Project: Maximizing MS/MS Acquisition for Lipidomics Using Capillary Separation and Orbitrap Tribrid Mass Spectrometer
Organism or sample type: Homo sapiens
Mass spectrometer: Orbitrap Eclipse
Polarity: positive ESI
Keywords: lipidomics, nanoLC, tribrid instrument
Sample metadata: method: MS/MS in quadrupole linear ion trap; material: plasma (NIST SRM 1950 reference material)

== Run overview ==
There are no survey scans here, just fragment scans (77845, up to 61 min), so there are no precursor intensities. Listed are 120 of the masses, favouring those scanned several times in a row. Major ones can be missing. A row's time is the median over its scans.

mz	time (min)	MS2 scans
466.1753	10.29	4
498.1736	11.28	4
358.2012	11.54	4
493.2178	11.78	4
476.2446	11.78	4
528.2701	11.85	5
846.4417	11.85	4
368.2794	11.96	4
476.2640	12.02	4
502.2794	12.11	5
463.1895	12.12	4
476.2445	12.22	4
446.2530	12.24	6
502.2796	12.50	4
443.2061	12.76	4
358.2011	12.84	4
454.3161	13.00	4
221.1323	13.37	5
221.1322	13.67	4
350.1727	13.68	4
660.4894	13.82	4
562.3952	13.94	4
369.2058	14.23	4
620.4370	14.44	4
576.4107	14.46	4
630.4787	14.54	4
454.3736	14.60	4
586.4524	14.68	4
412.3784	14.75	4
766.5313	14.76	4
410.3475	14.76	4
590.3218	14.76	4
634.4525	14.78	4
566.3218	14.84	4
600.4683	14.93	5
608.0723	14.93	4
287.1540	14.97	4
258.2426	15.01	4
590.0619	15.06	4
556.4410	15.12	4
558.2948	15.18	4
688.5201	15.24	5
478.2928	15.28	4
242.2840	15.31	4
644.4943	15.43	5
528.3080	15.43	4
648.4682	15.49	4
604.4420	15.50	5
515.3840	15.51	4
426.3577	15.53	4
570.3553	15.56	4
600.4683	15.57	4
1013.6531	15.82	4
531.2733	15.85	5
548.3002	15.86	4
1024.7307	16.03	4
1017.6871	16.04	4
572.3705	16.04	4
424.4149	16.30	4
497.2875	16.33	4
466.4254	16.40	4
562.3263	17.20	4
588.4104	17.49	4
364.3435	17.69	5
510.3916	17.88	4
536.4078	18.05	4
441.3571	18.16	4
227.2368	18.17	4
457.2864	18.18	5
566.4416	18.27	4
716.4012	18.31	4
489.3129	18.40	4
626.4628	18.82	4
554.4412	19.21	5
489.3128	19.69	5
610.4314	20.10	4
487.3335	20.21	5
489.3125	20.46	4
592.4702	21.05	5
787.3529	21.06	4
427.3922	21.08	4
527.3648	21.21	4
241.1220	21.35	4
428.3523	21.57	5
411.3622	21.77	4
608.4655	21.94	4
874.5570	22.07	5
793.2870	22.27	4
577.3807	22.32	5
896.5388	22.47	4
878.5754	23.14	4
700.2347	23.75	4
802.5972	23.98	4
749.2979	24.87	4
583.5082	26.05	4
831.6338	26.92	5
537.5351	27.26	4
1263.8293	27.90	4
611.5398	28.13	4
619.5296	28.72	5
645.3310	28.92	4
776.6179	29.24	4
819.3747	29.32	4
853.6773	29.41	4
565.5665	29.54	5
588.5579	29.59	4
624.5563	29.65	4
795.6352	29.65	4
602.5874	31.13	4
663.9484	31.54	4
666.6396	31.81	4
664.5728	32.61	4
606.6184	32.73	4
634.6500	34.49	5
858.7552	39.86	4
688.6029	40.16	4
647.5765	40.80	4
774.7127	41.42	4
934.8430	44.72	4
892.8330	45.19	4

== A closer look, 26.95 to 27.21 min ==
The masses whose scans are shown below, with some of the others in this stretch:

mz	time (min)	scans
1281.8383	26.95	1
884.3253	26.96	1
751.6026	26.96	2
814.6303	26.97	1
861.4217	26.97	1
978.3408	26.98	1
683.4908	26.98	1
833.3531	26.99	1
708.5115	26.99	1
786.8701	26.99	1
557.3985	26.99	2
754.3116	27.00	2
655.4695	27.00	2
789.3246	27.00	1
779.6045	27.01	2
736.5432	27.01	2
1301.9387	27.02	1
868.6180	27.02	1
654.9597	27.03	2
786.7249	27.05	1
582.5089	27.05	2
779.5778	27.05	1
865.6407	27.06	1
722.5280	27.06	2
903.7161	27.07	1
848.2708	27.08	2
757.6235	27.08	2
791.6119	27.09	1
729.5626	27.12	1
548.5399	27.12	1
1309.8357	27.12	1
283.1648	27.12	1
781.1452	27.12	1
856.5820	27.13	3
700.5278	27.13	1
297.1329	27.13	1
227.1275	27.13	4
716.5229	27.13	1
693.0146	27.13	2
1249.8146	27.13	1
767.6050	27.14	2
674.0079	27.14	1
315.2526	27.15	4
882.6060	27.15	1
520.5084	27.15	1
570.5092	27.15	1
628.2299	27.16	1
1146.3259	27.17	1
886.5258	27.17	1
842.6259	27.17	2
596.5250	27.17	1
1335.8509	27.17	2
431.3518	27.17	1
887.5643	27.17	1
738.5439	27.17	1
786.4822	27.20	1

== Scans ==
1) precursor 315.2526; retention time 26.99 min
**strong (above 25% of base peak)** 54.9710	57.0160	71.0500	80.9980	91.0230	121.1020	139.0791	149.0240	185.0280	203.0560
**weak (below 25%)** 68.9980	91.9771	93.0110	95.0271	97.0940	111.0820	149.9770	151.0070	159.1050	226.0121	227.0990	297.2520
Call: Ion formula probably C18H35O4+. The call may need more than this one scan. Some main peaks are unassigned, so the spectrum may be mixed.

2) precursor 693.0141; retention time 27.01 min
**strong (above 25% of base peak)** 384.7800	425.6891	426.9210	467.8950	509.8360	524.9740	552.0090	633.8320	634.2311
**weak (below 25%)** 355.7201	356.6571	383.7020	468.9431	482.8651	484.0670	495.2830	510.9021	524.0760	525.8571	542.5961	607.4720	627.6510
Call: Likely inorganic or metal-containing ion. (p = 0.65)

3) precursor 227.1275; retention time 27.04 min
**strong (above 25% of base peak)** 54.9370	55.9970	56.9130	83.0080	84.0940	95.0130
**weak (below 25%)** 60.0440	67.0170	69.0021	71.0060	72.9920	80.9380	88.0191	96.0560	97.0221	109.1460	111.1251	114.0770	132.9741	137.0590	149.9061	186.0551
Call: Ion formula C12H19O4+; adduct and structure open. This scan alone may not settle the call. Some main peaks are unassigned, so the spectrum may be mixed.

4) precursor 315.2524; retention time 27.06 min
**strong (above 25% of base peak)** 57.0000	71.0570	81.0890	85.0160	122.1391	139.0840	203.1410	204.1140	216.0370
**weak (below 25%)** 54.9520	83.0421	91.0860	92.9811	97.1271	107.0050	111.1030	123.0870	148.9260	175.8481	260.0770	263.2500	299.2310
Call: No formula scored well. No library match.

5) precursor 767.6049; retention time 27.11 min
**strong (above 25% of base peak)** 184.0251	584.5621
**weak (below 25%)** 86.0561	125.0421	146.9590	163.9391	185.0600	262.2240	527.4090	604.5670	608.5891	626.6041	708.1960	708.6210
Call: Probably SM 37:1;O2, C42H85N2O6P, as [M+Na]+. Another ion of the same compound would help confirm this. (p = 0.77).
Fragment ions: m/z 185.0600 C12H9O2+

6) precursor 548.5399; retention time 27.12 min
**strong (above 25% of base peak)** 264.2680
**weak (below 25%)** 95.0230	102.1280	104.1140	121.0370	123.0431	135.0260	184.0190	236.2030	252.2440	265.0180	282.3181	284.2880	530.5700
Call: The fragments point to ceramide: Cer 18:1;O2/18:0, C36H71NO3, [M+H-H2O]+.
Fragment ions: m/z 264.2680 C18H34N+

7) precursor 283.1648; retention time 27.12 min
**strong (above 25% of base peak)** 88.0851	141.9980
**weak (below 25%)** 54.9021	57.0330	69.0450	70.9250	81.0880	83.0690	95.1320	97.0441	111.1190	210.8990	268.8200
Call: Ion formula probably C14H23N2O4+. This scan alone may not settle the call. Some main peaks are unassigned, so the spectrum may be mixed.

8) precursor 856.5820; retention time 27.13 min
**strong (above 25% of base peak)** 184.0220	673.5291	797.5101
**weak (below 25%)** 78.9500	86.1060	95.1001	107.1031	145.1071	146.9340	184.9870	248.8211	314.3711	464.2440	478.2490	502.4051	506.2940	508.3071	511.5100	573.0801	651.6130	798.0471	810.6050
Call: Probably PC 40:6, C48H84NO8P, as [M+Na]+. Another ion of the same compound would help confirm this. (p = 0.72).
Fragment ions: m/z 184.0220 C5H7NNaO5+

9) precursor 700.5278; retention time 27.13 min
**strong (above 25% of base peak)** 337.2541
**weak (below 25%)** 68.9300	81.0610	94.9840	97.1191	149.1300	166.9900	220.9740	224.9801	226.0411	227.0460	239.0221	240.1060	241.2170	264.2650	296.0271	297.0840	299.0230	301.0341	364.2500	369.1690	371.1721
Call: Ion formula C39H75NO7P+; adduct and structure open. This scan alone may not settle the call.

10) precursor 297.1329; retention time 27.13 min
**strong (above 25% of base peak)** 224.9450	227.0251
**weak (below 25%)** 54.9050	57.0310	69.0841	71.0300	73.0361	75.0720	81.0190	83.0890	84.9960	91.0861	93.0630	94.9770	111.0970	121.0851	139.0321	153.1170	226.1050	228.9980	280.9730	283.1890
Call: No formula scored well. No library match.

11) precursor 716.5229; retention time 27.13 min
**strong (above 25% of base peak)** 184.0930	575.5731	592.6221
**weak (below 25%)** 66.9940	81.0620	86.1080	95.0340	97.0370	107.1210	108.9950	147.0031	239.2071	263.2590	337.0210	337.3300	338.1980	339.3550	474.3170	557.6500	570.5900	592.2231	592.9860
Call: Ion formula C39H75NO8P+; adduct and structure open. This scan alone may not settle the call. Some main peaks are unassigned, so the spectrum may be mixed.

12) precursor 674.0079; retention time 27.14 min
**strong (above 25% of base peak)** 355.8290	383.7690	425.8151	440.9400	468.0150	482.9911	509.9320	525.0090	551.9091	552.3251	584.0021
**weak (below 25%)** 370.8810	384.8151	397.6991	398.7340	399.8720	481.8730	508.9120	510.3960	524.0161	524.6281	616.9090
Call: Likely inorganic or metal-containing ion. (p = 0.65)

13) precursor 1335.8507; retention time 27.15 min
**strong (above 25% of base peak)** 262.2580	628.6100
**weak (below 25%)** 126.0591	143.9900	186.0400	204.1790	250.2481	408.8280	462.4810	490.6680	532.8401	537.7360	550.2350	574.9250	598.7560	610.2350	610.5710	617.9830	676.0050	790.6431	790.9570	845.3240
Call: Ion formula probably C68H123N2O23+. Some main peaks are unassigned, so the spectrum may be mixed.

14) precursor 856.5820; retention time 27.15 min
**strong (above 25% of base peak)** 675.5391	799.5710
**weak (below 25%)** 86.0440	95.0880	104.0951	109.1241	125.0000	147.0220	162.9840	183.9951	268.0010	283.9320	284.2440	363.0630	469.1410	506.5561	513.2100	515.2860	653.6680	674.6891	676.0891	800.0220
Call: Ion formula C48H84NNaO8P+; adduct and structure open. Another ion of the same compound would help confirm this.

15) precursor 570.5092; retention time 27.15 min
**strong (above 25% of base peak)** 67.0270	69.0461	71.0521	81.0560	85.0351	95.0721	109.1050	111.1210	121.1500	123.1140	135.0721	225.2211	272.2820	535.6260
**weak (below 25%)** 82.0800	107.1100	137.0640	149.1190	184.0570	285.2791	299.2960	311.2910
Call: Ion formula probably C34H68NO5+.

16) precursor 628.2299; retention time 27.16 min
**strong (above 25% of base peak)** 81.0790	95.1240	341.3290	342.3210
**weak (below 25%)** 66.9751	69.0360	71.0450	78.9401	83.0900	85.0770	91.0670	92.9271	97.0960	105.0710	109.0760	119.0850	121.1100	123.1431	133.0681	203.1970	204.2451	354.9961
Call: No formula scored well. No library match.

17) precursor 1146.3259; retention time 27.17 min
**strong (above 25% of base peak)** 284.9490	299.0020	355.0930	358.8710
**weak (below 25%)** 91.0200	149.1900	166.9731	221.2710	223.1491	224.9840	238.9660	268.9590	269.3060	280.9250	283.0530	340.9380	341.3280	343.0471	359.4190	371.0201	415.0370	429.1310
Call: Likely siloxane background ion. This scan alone may not settle the call. (p = 0.93)

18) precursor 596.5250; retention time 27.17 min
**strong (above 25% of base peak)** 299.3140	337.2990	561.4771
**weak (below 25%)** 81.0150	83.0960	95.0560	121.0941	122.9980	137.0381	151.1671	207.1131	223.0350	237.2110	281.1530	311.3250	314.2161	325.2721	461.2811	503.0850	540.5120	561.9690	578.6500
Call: Ion formula probably C36H70NO5+.

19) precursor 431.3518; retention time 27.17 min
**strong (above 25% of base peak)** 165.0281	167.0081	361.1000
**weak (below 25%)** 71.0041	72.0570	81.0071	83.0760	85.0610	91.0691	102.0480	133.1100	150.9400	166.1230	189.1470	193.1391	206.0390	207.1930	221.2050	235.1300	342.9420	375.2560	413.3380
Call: Ion formula probably C28H47O3+. Some main peaks are unassigned, so the spectrum may be mixed.

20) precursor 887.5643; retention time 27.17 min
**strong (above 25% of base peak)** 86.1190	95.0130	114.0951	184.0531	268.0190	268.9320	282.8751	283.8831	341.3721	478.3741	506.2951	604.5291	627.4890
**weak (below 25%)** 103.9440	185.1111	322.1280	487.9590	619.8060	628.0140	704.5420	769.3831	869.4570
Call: No formula scored well. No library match.

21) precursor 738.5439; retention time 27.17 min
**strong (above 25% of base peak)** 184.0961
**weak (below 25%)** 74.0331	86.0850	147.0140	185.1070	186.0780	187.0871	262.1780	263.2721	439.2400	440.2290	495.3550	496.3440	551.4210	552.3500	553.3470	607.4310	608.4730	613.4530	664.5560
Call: C42H77NO7P+; most likely C42H76NO7P as [M+H]+. No structure assigned. (p = 0.88). Likely class: Glycerophospholipids. This scan alone may not settle the call.
Fragment ions: m/z 184.0961 C9H14NO3+ | m/z 551.4210 C33H60O4P+ | m/z 664.5560 C41H77O4P+•

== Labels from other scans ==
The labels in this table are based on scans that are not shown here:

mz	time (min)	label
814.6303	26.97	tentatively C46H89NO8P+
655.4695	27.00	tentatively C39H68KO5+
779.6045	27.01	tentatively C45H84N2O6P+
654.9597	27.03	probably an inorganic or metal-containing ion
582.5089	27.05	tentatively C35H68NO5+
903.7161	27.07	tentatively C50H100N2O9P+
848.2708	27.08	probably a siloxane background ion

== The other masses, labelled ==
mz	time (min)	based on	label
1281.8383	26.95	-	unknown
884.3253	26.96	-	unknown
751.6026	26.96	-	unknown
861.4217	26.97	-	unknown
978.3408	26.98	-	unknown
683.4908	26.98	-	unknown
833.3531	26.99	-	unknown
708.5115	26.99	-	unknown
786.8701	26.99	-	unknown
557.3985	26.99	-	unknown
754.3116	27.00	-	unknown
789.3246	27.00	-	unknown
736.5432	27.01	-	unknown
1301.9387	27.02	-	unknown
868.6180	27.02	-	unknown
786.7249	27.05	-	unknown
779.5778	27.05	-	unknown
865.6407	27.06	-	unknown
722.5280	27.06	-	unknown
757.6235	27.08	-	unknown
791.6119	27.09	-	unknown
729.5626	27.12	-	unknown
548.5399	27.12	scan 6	Cer 18:1;O2/18:0, C36H71NO3 [M+H-H2O]+
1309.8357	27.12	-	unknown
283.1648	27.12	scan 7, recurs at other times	tentatively C14H23N2O4+ (the spectrum may be mixed) (perhaps background, or a peak's tail)
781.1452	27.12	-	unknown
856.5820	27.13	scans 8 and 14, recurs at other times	likely PC 40:6, C48H84NO8P [M+Na]+ (perhaps background, or a peak's tail)
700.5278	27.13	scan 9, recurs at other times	probably C39H75NO7P+ (perhaps background, or a peak's tail)
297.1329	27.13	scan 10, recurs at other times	unknown (perhaps background, or a peak's tail)
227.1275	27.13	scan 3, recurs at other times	probably C12H19O4+ (the spectrum may be mixed) (perhaps background, or a peak's tail)
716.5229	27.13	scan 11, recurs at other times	probably C39H75NO8P+ (the spectrum may be mixed) (perhaps background, or a peak's tail)
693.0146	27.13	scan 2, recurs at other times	probably an inorganic or metal-containing ion (perhaps background, or a peak's tail)
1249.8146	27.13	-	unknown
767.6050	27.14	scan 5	likely SM 37:1;O2, C42H85N2O6P [M+Na]+
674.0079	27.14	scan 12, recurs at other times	probably an inorganic or metal-containing ion (perhaps background, or a peak's tail)
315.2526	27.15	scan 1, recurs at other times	tentatively C18H35O4+ (the spectrum may be mixed) (perhaps background, or a peak's tail)
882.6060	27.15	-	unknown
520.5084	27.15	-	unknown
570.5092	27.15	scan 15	tentatively C34H68NO5+
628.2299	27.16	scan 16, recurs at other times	unknown (perhaps background, or a peak's tail)
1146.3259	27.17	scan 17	probably a siloxane background ion
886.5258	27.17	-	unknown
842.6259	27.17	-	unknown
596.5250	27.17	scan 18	tentatively C36H70NO5+
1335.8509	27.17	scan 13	tentatively C68H123N2O23+ (the spectrum may be mixed)
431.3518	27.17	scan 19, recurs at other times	tentatively C28H47O3+ (the spectrum may be mixed) (perhaps background, or a peak's tail)
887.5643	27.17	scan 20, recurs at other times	unknown (perhaps background, or a peak's tail)
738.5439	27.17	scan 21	probably C42H76NO7P [M+H]+
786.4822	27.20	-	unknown